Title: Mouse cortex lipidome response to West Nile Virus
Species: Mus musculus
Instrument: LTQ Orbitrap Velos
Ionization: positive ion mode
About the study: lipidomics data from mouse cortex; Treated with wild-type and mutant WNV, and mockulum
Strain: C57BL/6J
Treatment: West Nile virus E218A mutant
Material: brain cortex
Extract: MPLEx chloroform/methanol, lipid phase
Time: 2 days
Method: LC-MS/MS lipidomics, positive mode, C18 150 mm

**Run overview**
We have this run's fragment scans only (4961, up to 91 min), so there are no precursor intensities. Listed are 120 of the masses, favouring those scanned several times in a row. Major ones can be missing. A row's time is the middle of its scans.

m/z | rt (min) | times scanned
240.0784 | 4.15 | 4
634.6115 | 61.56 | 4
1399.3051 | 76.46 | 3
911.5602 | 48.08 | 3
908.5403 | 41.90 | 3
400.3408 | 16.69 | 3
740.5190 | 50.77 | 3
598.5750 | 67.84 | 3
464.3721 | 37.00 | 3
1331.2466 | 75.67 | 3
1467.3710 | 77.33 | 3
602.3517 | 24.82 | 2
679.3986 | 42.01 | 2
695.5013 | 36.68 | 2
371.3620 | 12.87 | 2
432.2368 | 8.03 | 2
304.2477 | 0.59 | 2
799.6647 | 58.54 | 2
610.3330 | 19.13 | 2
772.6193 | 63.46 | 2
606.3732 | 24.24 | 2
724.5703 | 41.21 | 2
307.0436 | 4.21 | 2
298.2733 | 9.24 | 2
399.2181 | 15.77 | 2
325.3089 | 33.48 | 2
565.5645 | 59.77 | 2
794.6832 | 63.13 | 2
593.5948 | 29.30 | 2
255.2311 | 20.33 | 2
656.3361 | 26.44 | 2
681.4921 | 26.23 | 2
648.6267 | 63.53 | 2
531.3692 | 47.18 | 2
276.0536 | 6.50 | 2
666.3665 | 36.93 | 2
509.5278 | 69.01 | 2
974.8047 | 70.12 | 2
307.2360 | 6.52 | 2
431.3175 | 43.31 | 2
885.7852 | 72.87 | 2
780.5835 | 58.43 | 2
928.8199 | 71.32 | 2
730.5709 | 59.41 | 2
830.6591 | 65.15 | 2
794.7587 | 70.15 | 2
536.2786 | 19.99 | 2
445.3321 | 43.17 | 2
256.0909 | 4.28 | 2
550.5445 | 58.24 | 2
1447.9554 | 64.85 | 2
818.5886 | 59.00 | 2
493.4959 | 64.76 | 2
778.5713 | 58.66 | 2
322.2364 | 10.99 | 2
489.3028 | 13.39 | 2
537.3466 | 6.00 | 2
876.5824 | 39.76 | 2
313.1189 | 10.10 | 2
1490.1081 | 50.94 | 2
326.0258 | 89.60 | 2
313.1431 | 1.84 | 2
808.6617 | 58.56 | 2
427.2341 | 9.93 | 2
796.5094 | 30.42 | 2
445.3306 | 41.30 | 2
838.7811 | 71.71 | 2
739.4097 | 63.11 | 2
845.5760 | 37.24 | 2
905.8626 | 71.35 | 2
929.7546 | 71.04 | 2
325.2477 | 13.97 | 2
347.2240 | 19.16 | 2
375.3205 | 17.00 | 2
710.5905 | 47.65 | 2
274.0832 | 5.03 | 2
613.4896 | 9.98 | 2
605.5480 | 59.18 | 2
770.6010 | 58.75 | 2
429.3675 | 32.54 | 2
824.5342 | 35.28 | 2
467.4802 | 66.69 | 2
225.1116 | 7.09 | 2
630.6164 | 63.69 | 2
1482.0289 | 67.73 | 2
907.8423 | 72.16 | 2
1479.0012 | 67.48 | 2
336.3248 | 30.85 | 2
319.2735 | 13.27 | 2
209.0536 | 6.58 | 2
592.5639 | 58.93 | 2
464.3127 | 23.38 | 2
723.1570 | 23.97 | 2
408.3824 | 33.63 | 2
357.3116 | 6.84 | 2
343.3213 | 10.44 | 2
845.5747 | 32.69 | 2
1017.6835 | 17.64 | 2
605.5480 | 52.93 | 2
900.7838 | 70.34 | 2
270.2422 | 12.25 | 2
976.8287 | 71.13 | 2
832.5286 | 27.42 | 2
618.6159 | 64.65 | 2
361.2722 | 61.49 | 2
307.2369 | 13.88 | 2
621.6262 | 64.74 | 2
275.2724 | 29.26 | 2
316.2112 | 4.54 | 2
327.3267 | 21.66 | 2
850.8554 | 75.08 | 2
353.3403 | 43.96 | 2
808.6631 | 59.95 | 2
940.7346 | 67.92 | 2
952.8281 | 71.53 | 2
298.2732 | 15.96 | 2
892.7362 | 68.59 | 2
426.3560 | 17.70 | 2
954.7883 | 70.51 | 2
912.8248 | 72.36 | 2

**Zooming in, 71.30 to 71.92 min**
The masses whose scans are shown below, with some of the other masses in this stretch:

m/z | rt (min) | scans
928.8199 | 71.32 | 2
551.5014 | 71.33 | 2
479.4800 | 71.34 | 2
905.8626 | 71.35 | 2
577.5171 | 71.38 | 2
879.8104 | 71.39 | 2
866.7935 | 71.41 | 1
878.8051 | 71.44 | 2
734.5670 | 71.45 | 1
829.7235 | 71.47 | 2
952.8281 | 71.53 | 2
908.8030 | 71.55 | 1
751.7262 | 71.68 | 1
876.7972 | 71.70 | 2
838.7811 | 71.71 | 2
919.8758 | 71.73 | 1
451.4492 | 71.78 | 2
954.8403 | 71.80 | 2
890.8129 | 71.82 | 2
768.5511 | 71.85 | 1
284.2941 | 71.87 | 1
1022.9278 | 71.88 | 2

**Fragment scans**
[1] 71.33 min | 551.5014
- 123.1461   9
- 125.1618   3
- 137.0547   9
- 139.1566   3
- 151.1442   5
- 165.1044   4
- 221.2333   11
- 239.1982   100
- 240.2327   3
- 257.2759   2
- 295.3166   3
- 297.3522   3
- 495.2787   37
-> Composition C35H67O4+; not identified further. A better scan would help confirm this.

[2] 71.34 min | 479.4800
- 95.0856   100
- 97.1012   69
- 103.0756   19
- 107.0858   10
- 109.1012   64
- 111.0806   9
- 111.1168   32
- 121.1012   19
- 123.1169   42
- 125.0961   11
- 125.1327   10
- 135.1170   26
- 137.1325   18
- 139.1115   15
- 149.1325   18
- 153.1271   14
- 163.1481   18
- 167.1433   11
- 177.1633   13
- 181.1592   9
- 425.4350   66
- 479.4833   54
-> Tentative composition C32H63O2+. Confidence 0.58.
Peak assignments:
  95.0856 C7H11+
  97.1012 C7H13+
  103.0756 C5H11O2+
  107.0858 C8H11+
  109.1012 C8H13+
  111.0806 C7H11O+
  111.1168 C8H15+
  121.1012 C9H13+
  123.1169 C9H15+
  125.0961 C8H13O+
  125.1327 C9H17+
  135.1170 C10H15+
  137.1325 C10H17+
  139.1115 C9H15O+
  149.1325 C11H17+
  153.1271 C10H17O+
  163.1481 C12H19+
  167.1433 C11H19O+
  177.1633 C13H21+
  181.1592 C12H21O+
  425.4350 C28H57O2+
  479.4833 C32H63O2+ precursor

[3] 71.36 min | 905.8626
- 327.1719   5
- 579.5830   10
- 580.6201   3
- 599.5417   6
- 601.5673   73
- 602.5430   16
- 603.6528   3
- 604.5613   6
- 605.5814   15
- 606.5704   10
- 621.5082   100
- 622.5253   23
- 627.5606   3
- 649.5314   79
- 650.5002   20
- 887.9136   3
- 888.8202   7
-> Tentative composition C57H113N2O5+. This ion alone may not settle the call.

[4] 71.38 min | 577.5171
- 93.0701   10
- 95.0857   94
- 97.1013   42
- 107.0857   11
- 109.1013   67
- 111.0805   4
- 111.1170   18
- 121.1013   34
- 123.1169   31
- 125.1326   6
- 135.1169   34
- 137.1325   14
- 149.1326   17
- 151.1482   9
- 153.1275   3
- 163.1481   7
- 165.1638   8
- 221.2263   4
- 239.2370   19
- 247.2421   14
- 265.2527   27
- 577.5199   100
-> Composition C37H69O4+; not identified further. Confidence 1.00. Class: Glycerolipids.
Peak assignments:
  93.0701 C7H9+
  95.0857 C7H11+
  97.1013 C7H13+
  107.0857 C8H11+
  109.1013 C8H13+
  111.0805 C7H11O+
  111.1170 C8H15+
  121.1013 C9H13+
  123.1169 C9H15+
  125.1326 C9H17+
  135.1169 C10H15+
  137.1325 C10H17+
  149.1326 C11H17+
  151.1482 C11H19+
  163.1481 C12H19+
  165.1638 C12H21+
  221.2263 C16H29+
  239.2370 C16H31O+
  247.2421 C18H31+
  265.2527 C18H33O+
  577.5199 C37H69O4+ precursor

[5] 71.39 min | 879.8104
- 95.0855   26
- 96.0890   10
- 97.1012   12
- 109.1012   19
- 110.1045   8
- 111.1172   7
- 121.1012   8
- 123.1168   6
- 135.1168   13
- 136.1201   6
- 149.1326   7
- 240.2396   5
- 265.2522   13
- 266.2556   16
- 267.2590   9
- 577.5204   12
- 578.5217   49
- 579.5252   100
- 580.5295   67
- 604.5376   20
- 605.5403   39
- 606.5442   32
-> Tentative composition C54H107N2O6+. This ion alone may not settle the call. Confidence 0.83.
Peak assignments:
  95.0855 C7H11+
  97.1012 C7H13+
  109.1012 C8H13+
  111.1172 C8H15+
  121.1012 C9H13+
  123.1168 C9H15+
  135.1168 C10H15+
  149.1326 C11H17+
  265.2522 C18H33O+
  577.5204 C37H69O4+
  580.5295 C36H70NO4+
  605.5403 C38H71NO4+•
  606.5442 C38H72NO4+

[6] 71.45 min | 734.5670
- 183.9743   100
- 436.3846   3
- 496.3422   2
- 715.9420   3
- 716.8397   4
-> Tentative composition C40H81NO8P+. A better scan would help confirm this. Much of the strong signal is not assigned to this ion.

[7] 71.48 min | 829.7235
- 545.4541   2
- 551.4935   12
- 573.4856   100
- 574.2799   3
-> Likely formula C51H98O6 ([M+Na]+, ion C51H98NaO6+). Confidence 0.98. Class: Glycerolipids.
Peak assignments:
  573.4856 C35H66NaO4+

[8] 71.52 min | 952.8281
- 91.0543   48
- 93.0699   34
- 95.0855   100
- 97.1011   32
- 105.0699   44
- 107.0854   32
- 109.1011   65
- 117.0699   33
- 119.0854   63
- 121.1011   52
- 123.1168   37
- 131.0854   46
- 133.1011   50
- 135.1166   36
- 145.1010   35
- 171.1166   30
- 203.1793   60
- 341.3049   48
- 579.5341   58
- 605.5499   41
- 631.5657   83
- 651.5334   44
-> [M+NH4]+ of TG 58:6, C61H106O6 (rule-based lipid annotation).
Peak assignments:
  91.0543 C7H7+
  93.0699 C7H9+
  95.0855 C7H11+
  97.1011 C7H13+
  105.0699 C8H9+
  107.0854 C8H11+
  109.1011 C8H13+
  117.0699 C9H9+
  119.0854 C9H11+
  121.1011 C9H13+
  123.1168 C9H15+
  131.0854 C10H11+
  133.1011 C10H13+
  135.1166 C10H15+
  145.1010 C11H13+
  171.1166 C13H15+
  203.1793 C15H23+
  341.3049 C21H41O3+
  579.5341 C37H71O4+
  605.5499 C39H73O4+
  631.5657 C41H75O4+
  651.5334 C43H71O4+

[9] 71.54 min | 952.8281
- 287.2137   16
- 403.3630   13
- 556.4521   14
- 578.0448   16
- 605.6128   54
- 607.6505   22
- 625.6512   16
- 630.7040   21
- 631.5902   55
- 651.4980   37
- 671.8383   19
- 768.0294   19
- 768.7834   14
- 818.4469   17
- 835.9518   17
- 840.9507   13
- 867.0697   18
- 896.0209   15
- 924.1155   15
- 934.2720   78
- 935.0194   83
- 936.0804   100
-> Tentative composition C61H110NO6+.

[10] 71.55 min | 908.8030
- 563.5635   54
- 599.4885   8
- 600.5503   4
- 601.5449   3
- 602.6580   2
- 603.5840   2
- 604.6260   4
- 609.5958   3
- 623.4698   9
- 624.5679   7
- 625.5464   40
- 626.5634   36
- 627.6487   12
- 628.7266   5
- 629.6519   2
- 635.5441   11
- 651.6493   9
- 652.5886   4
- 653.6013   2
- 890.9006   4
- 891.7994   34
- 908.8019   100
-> Tentative composition C59H106NO5+. This ion alone may not settle the call. Confidence 0.53.
Peak assignments:
  599.4885 C38H65NO4+•
  603.5840 C44H75+
  609.5958 C43H77O+
  626.5634 C42H74O3+•
  652.5886 C40H78NO5+
  891.7994 C59H105NO4+•
  908.8019 C59H106NO5+ precursor

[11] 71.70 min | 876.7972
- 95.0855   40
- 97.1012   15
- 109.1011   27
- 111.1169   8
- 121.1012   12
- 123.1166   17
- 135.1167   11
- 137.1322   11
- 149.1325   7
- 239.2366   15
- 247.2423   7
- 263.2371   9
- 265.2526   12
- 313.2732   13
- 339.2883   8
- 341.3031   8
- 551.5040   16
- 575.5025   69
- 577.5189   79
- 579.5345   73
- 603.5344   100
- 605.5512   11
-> Level 3: TG 52:2 | C55H102O6 | [M+NH4]+. Sum composition; the individual chains are not resolved.
Peak assignments:
  95.0855 C7H11+
  97.1012 C7H13+
  109.1011 C8H13+
  111.1169 C8H15+
  121.1012 C9H13+
  123.1166 C9H15+
  135.1167 C10H15+
  137.1322 C10H17+
  149.1325 C11H17+
  239.2366 C16H31O+
  247.2423 C18H31+
  263.2371 C18H31O+
  265.2526 C18H33O+
  313.2732 C19H37O3+
  339.2883 C21H39O3+
  551.5040 C35H67O4+
  575.5025 C37H67O4+
  577.5189 C37H69O4+
  579.5345 C37H71O4+
  603.5344 C39H71O4+
  605.5512 C39H73O4+

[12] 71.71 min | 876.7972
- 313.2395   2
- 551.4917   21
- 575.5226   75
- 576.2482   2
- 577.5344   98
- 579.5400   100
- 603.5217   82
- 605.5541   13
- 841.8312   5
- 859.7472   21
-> Composition C55H106NO6+; not identified further. A better scan would help confirm this.

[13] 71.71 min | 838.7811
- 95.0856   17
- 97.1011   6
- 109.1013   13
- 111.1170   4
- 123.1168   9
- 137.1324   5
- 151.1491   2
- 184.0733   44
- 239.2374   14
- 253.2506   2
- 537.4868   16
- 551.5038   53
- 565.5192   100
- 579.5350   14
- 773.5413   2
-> Lipid: TG 49:0 (C52H100O6, [M+NH4]+).
Peak assignments:
  95.0856 C7H11+
  97.1011 C7H13+
  109.1013 C8H13+
  123.1168 C9H15+
  137.1324 C10H17+
  239.2374 C16H31O+
  537.4868 C34H65O4+
  551.5038 C35H67O4+
  565.5192 C36H69O4+
  579.5350 C37H71O4+

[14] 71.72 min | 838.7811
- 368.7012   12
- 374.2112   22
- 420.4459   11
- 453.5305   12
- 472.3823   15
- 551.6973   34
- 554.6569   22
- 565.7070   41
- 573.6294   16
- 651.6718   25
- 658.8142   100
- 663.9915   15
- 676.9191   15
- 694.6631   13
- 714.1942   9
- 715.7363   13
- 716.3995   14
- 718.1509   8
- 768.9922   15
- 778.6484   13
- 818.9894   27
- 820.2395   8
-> Tentative composition C52H104NO6+.

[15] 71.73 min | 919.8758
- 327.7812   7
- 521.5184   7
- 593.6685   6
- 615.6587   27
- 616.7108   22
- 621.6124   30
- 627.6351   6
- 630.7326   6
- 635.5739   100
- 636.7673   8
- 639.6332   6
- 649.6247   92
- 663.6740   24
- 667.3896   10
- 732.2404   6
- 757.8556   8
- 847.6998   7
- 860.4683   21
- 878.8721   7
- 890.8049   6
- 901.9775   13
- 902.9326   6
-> Tentative composition C58H115N2O5+. Confidence 0.53.
Peak assignments:
  593.6685 C40H85N2+
  635.5739 C39H75N2O4+
  649.6247 C41H81N2O3+
  663.6740 C43H87N2O2+
  757.8556 C54H109+

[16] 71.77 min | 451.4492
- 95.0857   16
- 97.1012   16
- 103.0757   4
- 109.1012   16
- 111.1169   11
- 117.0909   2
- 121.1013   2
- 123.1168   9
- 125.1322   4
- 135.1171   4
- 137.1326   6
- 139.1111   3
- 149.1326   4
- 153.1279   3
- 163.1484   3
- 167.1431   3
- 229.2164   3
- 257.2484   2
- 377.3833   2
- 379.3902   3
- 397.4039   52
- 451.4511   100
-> Tentative composition C30H59O2+. A better scan would help confirm this. Confidence 0.67.
Peak assignments:
  95.0857 C7H11+
  97.1012 C7H13+
  103.0757 C5H11O2+
  109.1012 C8H13+
  111.1169 C8H15+
  117.0909 C6H13O2+
  121.1013 C9H13+
  123.1168 C9H15+
  125.1322 C9H17+
  135.1171 C10H15+
  137.1326 C10H17+
  139.1111 C9H15O+
  149.1326 C11H17+
  153.1279 C10H17O+
  163.1484 C12H19+
  167.1431 C11H19O+
  229.2164 C14H29O2+
  257.2484 C16H33O2+
  397.4039 C26H53O2+
  451.4511 C30H59O2+ precursor

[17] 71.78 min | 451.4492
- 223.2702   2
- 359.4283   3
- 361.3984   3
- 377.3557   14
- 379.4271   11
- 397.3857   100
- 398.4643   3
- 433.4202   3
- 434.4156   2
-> Tentative composition C30H59O2+. A better scan would help confirm this. Much of the strong signal is not assigned to this ion.

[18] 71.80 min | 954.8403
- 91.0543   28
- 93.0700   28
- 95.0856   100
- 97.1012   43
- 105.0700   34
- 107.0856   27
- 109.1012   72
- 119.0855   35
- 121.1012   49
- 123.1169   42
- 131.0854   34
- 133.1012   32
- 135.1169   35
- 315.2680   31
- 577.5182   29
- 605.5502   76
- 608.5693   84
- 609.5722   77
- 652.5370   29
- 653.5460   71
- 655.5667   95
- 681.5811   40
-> Lipid: TG 58:5 (C61H108O6, [M+NH4]+).
Peak assignments:
  91.0543 C7H7+
  93.0700 C7H9+
  95.0856 C7H11+
  97.1012 C7H13+
  105.0700 C8H9+
  107.0856 C8H11+
  109.1012 C8H13+
  119.0855 C9H11+
  121.1012 C9H13+
  123.1169 C9H15+
  131.0854 C10H11+
  133.1012 C10H13+
  135.1169 C10H15+
  315.2680 C22H35O+
  577.5182 C37H69O4+
  605.5502 C39H73O4+
  655.5667 C43H75O4+
  681.5811 C45H77O4+

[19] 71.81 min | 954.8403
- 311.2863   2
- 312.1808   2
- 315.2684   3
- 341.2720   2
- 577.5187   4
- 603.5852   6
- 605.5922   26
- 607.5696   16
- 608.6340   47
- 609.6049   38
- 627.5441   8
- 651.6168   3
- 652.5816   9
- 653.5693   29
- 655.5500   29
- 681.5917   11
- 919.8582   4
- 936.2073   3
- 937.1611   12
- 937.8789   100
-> Tentative composition C61H112NO6+. A better scan would help confirm this. Confidence 0.80.
Peak assignments:
  577.5187 C37H69O4+
  603.5852 C44H75+
  605.5922 C43H75N+•
  607.5696 C42H73NO+•
  608.6340 C40H82NO2+
  653.5693 C40H77O6+
  655.5500 C42H73NO4+•

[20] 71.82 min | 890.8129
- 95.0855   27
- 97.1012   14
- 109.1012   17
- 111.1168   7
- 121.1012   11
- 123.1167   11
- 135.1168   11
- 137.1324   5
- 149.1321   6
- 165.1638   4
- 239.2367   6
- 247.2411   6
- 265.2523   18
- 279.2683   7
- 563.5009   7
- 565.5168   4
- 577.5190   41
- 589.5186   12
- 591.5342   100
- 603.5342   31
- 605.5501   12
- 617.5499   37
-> Lipid: TG 53:2 (C56H104O6, [M+NH4]+).
Peak assignments:
  95.0855 C7H11+
  97.1012 C7H13+
  109.1012 C8H13+
  111.1168 C8H15+
  121.1012 C9H13+
  123.1167 C9H15+
  135.1168 C10H15+
  137.1324 C10H17+
  149.1321 C11H17+
  239.2367 C16H31O+
  247.2411 C18H31+
  265.2523 C18H33O+
  279.2683 C19H35O+
  563.5009 C36H67O4+
  565.5168 C36H69O4+
  577.5190 C37H69O4+
  589.5186 C38H69O4+
  591.5342 C38H71O4+
  603.5342 C39H71O4+
  605.5501 C39H73O4+
  617.5499 C40H73O4+

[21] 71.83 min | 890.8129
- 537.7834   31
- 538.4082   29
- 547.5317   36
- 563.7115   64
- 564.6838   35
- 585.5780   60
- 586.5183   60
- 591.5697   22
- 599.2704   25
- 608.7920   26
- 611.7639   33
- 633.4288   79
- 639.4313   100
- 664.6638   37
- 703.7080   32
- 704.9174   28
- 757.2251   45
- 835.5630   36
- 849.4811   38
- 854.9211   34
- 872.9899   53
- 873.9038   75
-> Composition C56H108NO6+; not identified further. A better scan would help confirm this.

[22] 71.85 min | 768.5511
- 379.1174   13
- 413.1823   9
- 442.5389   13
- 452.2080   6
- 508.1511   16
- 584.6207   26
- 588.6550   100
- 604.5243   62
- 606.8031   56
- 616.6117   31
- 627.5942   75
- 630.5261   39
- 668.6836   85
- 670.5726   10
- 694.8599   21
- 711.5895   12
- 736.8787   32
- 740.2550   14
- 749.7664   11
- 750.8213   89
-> Tentative composition C43H79NO8P+.

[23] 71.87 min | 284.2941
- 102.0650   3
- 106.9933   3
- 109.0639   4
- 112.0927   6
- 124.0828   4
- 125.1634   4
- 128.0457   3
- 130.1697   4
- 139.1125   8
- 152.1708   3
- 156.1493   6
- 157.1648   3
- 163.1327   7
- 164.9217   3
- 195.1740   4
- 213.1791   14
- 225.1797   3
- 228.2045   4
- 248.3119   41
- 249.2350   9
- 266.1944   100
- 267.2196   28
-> Tentative composition C18H38NO+. Much of the strong signal is not assigned to this ion.

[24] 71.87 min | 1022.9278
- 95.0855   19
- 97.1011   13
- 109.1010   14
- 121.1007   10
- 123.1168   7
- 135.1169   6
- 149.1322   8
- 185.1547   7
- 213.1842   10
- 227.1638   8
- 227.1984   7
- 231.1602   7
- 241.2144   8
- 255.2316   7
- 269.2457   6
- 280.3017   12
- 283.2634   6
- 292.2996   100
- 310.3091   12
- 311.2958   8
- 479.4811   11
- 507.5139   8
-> Likely the lipid HexCer 57:1;O2 (C63H123NO8, [M+H]+). Confidence 0.74.
Peak assignments:
  95.0855 C7H11+
  97.1011 C7H13+
  109.1010 C8H13+
  121.1007 C9H13+
  123.1168 C9H15+
  135.1169 C10H15+
  149.1322 C11H17+
  213.1842 C13H25O2+
  227.1638 C13H23O3+
  231.1602 C12H23O4+
  255.2316 C16H31O2+
  283.2634 C18H35O2+
  292.2996 C20H38N+
  310.3091 C20H40NO+
  311.2958 C20H39O2+
  479.4811 C32H63O2+
  507.5139 C34H67O2+

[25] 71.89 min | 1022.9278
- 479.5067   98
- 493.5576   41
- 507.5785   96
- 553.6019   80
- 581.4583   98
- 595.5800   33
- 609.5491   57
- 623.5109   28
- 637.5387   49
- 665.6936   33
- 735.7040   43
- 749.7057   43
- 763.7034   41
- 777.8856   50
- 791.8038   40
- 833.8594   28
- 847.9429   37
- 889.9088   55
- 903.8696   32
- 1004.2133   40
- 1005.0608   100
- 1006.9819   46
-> Tentative composition C63H124NO8+. A better scan would help confirm this.

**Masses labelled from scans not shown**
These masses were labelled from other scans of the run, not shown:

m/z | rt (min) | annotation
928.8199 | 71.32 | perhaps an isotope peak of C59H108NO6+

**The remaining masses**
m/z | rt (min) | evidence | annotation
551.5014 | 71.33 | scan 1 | probably C35H67O4+
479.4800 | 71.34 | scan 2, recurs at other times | tentatively C32H63O2+ (perhaps background, or a peak's tail)
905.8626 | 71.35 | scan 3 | tentatively C57H113N2O5+
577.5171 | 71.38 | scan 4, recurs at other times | C37H69O4+ (perhaps background, or a peak's tail)
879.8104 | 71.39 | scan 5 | tentatively C54H107N2O6+
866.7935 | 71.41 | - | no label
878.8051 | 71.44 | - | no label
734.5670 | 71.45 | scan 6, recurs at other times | tentatively C40H81NO8P+ (the spectrum may be mixed) (perhaps background, or a peak's tail)
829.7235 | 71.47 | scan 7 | probably C51H98O6 [M+Na]+
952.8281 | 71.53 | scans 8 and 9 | TG 58:6, C61H106O6 [M+NH4]+
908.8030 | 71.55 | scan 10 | tentatively C59H106NO5+
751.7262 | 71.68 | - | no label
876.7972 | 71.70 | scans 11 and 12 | TG 52:2, C55H102O6 [M+NH4]+
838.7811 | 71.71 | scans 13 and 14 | TG 49:0, C52H100O6 [M+NH4]+
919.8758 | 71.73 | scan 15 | tentatively C58H115N2O5+
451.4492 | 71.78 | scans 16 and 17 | tentatively C30H59O2+
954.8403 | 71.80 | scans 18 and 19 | TG 58:5, C61H108O6 [M+NH4]+
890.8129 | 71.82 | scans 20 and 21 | TG 53:2, C56H104O6 [M+NH4]+
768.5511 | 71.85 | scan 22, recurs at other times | tentatively C43H79NO8P+ (perhaps background, or a peak's tail)
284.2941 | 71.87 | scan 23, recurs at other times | tentatively C18H38NO+ (the spectrum may be mixed) (perhaps background, or a peak's tail)
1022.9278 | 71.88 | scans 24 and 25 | likely HexCer 57:1;O2, C63H123NO8 [M+H]+